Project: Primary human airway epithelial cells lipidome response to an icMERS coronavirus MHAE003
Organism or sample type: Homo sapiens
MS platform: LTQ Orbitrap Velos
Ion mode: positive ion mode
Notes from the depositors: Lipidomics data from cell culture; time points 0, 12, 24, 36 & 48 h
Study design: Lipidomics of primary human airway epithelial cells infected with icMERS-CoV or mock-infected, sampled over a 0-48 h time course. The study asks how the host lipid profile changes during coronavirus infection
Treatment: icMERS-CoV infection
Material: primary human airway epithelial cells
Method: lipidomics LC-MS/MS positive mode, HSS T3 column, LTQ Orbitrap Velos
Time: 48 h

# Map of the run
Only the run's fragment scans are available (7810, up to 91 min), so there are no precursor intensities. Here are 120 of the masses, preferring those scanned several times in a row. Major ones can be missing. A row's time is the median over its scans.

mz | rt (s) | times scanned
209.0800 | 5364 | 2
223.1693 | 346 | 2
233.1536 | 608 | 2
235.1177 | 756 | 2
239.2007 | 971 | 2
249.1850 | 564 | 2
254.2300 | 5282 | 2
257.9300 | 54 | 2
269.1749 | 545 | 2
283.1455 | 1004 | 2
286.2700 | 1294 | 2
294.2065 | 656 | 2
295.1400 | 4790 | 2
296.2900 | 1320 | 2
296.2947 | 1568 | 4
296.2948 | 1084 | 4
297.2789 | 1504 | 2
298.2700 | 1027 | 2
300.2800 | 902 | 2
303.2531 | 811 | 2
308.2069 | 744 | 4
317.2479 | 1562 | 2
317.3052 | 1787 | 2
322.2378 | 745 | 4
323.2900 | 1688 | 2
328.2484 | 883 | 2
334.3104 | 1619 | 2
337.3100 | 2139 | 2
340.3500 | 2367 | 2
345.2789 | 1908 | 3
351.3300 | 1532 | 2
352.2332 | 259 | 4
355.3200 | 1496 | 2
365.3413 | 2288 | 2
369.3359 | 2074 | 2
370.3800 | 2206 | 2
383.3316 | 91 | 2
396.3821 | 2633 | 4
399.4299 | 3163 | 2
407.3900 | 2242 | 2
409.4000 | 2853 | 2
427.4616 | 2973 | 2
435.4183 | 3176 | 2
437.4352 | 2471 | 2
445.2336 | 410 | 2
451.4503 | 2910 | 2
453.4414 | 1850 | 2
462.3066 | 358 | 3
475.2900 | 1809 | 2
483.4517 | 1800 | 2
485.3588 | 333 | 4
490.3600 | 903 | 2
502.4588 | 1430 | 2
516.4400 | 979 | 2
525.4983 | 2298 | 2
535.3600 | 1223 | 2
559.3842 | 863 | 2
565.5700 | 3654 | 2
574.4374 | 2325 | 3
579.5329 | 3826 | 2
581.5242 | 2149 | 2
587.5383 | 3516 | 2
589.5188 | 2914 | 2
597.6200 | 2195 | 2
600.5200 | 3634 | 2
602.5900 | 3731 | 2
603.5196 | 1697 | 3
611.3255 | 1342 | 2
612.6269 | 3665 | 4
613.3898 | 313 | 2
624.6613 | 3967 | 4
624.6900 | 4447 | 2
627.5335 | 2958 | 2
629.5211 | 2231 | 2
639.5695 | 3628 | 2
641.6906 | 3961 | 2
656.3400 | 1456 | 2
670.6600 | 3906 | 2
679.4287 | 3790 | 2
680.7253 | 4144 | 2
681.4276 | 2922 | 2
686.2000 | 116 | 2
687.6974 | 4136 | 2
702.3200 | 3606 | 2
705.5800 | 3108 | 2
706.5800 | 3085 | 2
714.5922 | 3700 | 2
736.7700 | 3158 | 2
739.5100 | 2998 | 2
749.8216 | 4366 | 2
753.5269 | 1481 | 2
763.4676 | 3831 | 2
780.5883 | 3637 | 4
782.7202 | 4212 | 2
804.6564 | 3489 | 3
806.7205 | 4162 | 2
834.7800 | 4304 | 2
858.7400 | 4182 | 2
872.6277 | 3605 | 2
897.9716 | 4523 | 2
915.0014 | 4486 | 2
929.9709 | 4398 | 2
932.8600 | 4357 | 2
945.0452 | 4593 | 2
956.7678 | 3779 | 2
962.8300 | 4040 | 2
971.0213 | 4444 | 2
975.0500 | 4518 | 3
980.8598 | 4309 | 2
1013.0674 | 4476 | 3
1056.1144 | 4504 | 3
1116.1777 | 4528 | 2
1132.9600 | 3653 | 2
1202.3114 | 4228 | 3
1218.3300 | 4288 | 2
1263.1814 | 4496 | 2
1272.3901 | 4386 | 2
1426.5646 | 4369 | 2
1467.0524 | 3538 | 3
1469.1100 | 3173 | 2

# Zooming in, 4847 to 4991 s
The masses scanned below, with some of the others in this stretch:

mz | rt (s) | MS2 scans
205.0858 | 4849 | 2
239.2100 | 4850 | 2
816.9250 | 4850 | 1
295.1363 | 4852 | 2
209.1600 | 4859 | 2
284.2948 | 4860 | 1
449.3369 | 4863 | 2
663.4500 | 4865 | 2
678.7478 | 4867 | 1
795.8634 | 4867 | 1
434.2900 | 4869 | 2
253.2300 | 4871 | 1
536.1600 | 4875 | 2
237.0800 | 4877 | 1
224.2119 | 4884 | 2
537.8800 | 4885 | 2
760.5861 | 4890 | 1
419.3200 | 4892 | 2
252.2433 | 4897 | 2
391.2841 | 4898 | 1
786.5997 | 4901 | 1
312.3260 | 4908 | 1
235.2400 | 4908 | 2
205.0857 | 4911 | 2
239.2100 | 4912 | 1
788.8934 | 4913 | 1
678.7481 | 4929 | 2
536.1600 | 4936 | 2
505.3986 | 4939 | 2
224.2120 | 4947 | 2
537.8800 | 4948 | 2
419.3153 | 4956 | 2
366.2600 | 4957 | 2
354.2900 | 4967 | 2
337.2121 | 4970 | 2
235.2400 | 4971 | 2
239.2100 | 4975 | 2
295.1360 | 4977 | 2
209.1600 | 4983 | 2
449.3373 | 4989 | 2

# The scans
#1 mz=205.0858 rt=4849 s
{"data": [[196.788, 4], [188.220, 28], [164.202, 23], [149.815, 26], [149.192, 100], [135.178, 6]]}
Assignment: Ion formula probably C12H13O3+. This scan alone may not settle the call. Much of the strong signal is not assigned to this ion.

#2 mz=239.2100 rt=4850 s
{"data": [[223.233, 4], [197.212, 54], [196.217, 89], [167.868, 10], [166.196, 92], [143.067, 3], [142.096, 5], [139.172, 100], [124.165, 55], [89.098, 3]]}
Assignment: Ion formula C14H27N2O+; adduct and structure open. This scan alone may not settle the call. Much of the strong signal is not assigned to this ion.

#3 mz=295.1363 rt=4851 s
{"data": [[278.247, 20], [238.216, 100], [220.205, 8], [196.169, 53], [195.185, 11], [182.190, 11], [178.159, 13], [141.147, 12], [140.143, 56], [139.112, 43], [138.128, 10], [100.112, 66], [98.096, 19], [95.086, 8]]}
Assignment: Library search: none. Formula: undetermined. By mass alone: 100.112 C6H14N+, 98.096 C6H12N+, 95.086 C7H11+.

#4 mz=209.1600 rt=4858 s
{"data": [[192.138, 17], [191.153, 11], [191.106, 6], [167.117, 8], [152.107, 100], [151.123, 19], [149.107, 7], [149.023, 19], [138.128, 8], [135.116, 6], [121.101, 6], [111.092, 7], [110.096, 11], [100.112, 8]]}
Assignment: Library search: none. Formula: undetermined.

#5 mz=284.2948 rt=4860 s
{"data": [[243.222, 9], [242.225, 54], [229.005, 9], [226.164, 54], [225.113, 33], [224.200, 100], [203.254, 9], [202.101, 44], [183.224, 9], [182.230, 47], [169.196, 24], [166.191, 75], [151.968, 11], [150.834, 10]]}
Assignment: Ion formula probably C18H38NO+. Much of the strong signal is not assigned to this ion.

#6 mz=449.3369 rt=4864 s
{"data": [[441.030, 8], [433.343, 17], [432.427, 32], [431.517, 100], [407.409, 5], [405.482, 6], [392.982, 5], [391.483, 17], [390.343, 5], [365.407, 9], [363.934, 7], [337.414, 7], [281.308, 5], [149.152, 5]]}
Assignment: Ion formula probably C26H45N2O4+. This scan alone may not settle the call. Much of the strong signal is not assigned to this ion.

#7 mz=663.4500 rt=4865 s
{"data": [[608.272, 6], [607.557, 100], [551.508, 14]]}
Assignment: Ion formula C42H64O4P+; adduct and structure open. This scan alone may not settle the call. Much of the strong signal is not assigned to this ion.

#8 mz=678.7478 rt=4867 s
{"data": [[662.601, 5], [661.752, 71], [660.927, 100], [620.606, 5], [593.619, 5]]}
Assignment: Likely inorganic or metal-containing ion. This scan alone may not settle the call.

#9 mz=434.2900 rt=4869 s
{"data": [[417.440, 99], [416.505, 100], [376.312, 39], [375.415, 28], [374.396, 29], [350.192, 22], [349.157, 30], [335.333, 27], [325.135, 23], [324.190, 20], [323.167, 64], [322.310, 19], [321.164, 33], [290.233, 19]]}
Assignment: Ion formula probably C25H40NO5+. Much of the strong signal is not assigned to this ion.

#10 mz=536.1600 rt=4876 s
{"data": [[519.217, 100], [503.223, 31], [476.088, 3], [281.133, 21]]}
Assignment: Likely siloxane background ion. This scan alone may not settle the call.

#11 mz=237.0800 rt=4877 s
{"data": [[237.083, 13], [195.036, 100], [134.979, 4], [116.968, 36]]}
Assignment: Likely inorganic or metal-containing ion.

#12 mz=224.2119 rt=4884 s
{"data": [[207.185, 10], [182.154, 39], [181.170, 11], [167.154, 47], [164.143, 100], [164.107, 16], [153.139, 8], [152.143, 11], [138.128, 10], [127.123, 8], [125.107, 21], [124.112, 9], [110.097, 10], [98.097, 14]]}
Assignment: C13H26N3+; most likely C13H25N3 as [M+H]+. No structure assigned.
Ranked candidates for C13H25N3 [M+H]+:
- 11% CC(C)C1N2CC3(C)CN1CC(C)(C2)C3N
- 89% something else
Peak assignments:
- m/z 98.097 C6H12N+
- m/z 110.097 C7H12N+
- m/z 124.112 C8H14N+
- m/z 125.107 C7H13N2+ (loss of C6H13N)
- m/z 127.123 C7H15N2+ (loss of C6H11N)
- m/z 138.128 C9H16N+ (loss of C4H10N2)
- m/z 152.143 C10H18N+ (loss of C3H8N2)
- m/z 153.139 C9H17N2+ (loss of C4H9N)
- m/z 164.143 C11H18N+ (loss of C2H8N2)
- m/z 167.154 C10H19N2+ (loss of C3H7N)
- m/z 181.170 C11H21N2+ (loss of C2H5N)
- m/z 207.185 C13H23N2+ (loss of NH3)

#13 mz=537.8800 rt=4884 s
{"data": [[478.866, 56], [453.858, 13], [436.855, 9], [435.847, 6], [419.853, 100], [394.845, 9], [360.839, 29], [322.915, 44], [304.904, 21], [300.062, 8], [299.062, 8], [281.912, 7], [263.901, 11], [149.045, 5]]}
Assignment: Likely inorganic or metal-containing ion.

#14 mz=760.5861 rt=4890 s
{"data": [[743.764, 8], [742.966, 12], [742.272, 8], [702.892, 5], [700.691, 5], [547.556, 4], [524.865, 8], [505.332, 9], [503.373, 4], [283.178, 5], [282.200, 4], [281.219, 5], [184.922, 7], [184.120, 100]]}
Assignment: Ion formula probably C42H83NO8P+. This scan alone may not settle the call. Much of the strong signal is not assigned to this ion.

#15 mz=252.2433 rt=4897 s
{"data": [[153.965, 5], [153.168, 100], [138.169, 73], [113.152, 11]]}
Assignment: Ion formula C15H30N3+; adduct and structure open. This scan alone may not settle the call. Much of the strong signal is not assigned to this ion.

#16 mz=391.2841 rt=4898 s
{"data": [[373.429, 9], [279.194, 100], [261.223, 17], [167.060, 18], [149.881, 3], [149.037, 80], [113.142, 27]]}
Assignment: C24H39O4+; most likely C24H38O4 as [M+H]+. No structure assigned. Much of the strong signal is not assigned to this ion.

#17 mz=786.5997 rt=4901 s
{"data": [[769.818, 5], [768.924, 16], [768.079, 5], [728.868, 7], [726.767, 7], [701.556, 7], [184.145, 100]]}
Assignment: Ion formula probably C44H85NO8P+.

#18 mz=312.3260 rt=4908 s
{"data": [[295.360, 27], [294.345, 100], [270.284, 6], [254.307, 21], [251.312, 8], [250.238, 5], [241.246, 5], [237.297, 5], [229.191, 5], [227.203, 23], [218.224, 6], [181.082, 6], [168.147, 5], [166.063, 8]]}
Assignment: Ion formula probably C20H42NO+. This scan alone may not settle the call. Much of the strong signal is not assigned to this ion.

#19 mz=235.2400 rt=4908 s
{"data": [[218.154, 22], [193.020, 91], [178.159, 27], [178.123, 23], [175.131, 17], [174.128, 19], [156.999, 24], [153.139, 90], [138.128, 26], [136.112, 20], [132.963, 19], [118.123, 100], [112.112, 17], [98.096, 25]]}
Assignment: Possibly a dimer of the ion at 118.123. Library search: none. Formula: undetermined.

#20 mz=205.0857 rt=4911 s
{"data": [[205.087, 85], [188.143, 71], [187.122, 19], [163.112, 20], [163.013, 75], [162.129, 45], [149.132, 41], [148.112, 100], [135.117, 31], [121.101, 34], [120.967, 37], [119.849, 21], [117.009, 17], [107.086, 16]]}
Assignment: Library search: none. Formula: undetermined. By mass alone: 121.101 C9H13+, 107.086 C8H11+.

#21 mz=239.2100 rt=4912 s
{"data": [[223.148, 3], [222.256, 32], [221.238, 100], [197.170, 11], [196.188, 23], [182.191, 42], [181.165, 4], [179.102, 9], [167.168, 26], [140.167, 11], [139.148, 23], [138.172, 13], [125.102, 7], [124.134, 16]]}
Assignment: Ion formula probably C14H27N2O+. This scan alone may not settle the call. Much of the strong signal is not assigned to this ion.

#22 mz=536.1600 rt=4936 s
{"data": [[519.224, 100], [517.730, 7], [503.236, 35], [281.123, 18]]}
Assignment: Likely siloxane background ion. This scan alone may not settle the call.

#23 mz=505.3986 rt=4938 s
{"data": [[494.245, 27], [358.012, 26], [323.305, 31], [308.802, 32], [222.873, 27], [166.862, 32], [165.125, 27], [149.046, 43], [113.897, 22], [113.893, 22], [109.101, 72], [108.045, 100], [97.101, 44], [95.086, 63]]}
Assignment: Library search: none. Candidate ion formulas, none certain: C30H53N2O4+, score 0.19. By mass alone: 109.101 C8H13+, 97.101 C7H13+, 95.086 C7H11+.

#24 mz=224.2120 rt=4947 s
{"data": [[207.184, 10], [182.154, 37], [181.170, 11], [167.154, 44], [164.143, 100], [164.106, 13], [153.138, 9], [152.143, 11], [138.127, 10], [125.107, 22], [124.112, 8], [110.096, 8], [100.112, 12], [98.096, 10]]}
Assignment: C13H26N3+; most likely C13H25N3 as [M+H]+. No structure assigned.
Ranked candidates for C13H25N3 [M+H]+:
- 11% CC(C)C1N2CC3(C)CN1CC(C)(C2)C3N
- 89% something else
Peak assignments:
- m/z 98.096 C6H12N+
- m/z 100.112 C6H14N+
- m/z 110.096 C7H12N+
- m/z 124.112 C8H14N+
- m/z 125.107 C7H13N2+ (loss of C6H13N)
- m/z 138.127 C9H16N+ (loss of C4H10N2)
- m/z 152.143 C10H18N+ (loss of C3H8N2)
- m/z 153.138 C9H17N2+ (loss of C4H9N)
- m/z 164.143 C11H18N+ (loss of C2H8N2)
- m/z 167.154 C10H19N2+ (loss of C3H7N)
- m/z 181.170 C11H21N2+ (loss of C2H5N)
- m/z 207.184 C13H23N2+ (loss of NH3)

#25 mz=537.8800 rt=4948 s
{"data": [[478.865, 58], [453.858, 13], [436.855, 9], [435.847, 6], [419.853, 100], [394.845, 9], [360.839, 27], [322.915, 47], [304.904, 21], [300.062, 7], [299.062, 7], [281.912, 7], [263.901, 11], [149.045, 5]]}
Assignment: Likely inorganic or metal-containing ion.

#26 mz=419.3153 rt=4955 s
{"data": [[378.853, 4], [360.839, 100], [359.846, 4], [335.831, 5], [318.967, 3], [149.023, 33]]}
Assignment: Ion formula probably C26H43O4+. This scan alone may not settle the call. Much of the strong signal is not assigned to this ion.

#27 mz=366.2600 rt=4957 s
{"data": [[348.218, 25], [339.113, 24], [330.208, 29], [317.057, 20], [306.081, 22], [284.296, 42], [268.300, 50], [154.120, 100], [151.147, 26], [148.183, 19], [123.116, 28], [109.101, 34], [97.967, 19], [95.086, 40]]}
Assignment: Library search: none. Formula: undetermined. By mass alone: 123.116 C9H15+, 109.101 C8H13+, 95.086 C7H11+.

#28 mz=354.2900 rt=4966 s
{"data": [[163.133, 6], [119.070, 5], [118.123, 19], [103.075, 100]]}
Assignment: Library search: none. Formula: undetermined. By mass alone: 119.070 C5H11O3+, 118.123 C6H16NO+.

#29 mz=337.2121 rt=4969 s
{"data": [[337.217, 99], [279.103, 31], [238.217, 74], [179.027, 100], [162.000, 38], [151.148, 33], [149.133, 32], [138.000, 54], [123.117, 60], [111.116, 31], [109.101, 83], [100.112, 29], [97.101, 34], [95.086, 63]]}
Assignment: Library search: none. Formula: undetermined. By mass alone: 151.148 C11H19+, 149.133 C11H17+, 123.117 C9H15+, 111.116 C8H15+, 109.101 C8H13+, 100.112 C6H14N+, 97.101 C7H13+, 95.086 C7H11+.

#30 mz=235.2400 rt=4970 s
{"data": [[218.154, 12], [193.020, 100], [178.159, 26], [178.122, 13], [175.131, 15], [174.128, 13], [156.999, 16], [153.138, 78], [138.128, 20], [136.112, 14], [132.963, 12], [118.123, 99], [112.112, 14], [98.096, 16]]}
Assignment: Possibly a dimer of the ion at 118.123. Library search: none. Formula: undetermined.

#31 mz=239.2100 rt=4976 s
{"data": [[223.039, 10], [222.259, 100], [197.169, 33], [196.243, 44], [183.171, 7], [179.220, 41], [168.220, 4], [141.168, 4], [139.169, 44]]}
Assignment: Ion formula C14H27N2O+; adduct and structure open. This scan alone may not settle the call. Much of the strong signal is not assigned to this ion.

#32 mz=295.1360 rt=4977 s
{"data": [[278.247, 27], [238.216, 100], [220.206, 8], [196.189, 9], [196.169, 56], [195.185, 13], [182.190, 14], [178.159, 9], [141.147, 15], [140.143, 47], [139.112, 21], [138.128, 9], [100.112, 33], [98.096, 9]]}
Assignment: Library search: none. Formula: undetermined. By mass alone: 100.112 C6H14N+, 98.096 C6H12N+.

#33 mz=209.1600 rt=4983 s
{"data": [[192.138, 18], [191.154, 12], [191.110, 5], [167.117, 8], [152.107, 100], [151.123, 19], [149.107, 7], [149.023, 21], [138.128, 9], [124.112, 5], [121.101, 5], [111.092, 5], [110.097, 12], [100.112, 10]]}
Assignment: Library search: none. Formula: undetermined.

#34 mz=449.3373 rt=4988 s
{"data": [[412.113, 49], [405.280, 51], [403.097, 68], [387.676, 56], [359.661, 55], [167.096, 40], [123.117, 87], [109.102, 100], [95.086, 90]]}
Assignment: Ion formula probably C26H45N2O4+. This scan alone may not settle the call.

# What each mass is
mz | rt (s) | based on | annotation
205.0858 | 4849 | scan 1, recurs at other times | tentatively C12H13O3+ (the spectrum may be mixed) (perhaps background, or a peak's tail)
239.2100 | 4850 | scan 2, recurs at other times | probably C14H27N2O+ (the spectrum may be mixed) (perhaps background, or a peak's tail)
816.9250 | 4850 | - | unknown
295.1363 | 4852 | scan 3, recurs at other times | unknown (perhaps background, or a peak's tail)
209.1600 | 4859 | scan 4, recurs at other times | unknown (perhaps background, or a peak's tail)
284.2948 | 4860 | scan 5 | tentatively C18H38NO+ (the spectrum may be mixed)
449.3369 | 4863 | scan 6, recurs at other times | tentatively C26H45N2O4+ (the spectrum may be mixed) (perhaps background, or a peak's tail)
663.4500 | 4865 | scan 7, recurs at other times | probably C42H64O4P+ (the spectrum may be mixed) (perhaps background, or a peak's tail)
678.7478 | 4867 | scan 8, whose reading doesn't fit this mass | unknown
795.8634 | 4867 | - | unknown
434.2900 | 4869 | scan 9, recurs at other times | tentatively C25H40NO5+ (the spectrum may be mixed) (perhaps background, or a peak's tail)
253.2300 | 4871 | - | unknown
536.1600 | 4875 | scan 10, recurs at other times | probably a siloxane background ion (perhaps background, or a peak's tail)
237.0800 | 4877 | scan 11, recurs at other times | probably an inorganic or metal-containing ion (perhaps background, or a peak's tail)
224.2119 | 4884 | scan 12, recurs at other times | probably C13H25N3 [M+H]+ (perhaps background, or a peak's tail)
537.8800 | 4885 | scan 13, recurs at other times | probably an inorganic or metal-containing ion (perhaps background, or a peak's tail)
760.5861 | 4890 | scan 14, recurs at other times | tentatively C42H83NO8P+ (the spectrum may be mixed) (perhaps background, or a peak's tail)
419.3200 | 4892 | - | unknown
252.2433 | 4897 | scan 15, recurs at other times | probably C15H30N3+ (the spectrum may be mixed) (perhaps background, or a peak's tail)
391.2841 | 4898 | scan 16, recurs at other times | probably C24H38O4 [M+H]+ (the spectrum may be mixed) (perhaps background, or a peak's tail)
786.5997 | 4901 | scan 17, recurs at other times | tentatively C44H85NO8P+ (perhaps background, or a peak's tail)
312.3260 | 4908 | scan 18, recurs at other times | tentatively C20H42NO+ (the spectrum may be mixed) (perhaps background, or a peak's tail)
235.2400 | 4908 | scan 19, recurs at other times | unknown (perhaps background, or a peak's tail)
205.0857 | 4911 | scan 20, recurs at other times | unknown (perhaps background, or a peak's tail)
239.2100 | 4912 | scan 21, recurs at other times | tentatively C14H27N2O+ (the spectrum may be mixed) (perhaps background, or a peak's tail)
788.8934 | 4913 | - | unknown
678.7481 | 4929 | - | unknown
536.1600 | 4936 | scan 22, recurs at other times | probably a siloxane background ion (perhaps background, or a peak's tail)
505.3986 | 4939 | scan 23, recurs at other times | unknown (perhaps background, or a peak's tail)
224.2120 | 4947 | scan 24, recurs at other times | probably C13H25N3 [M+H]+ (perhaps background, or a peak's tail)
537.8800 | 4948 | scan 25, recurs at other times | probably an inorganic or metal-containing ion (perhaps background, or a peak's tail)
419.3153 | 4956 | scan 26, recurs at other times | tentatively C26H43O4+ (the spectrum may be mixed) (perhaps background, or a peak's tail)
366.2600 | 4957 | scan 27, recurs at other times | unknown (perhaps background, or a peak's tail)
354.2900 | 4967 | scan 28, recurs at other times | unknown (perhaps background, or a peak's tail)
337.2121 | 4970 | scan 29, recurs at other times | unknown (perhaps background, or a peak's tail)
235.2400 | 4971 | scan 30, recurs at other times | unknown (perhaps background, or a peak's tail)
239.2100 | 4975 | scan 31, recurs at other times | probably C14H27N2O+ (the spectrum may be mixed) (perhaps background, or a peak's tail)
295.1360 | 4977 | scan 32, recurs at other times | unknown (perhaps background, or a peak's tail)
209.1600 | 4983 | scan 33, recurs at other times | unknown (perhaps background, or a peak's tail)
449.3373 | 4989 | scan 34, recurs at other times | tentatively C26H45N2O4+ (perhaps background, or a peak's tail)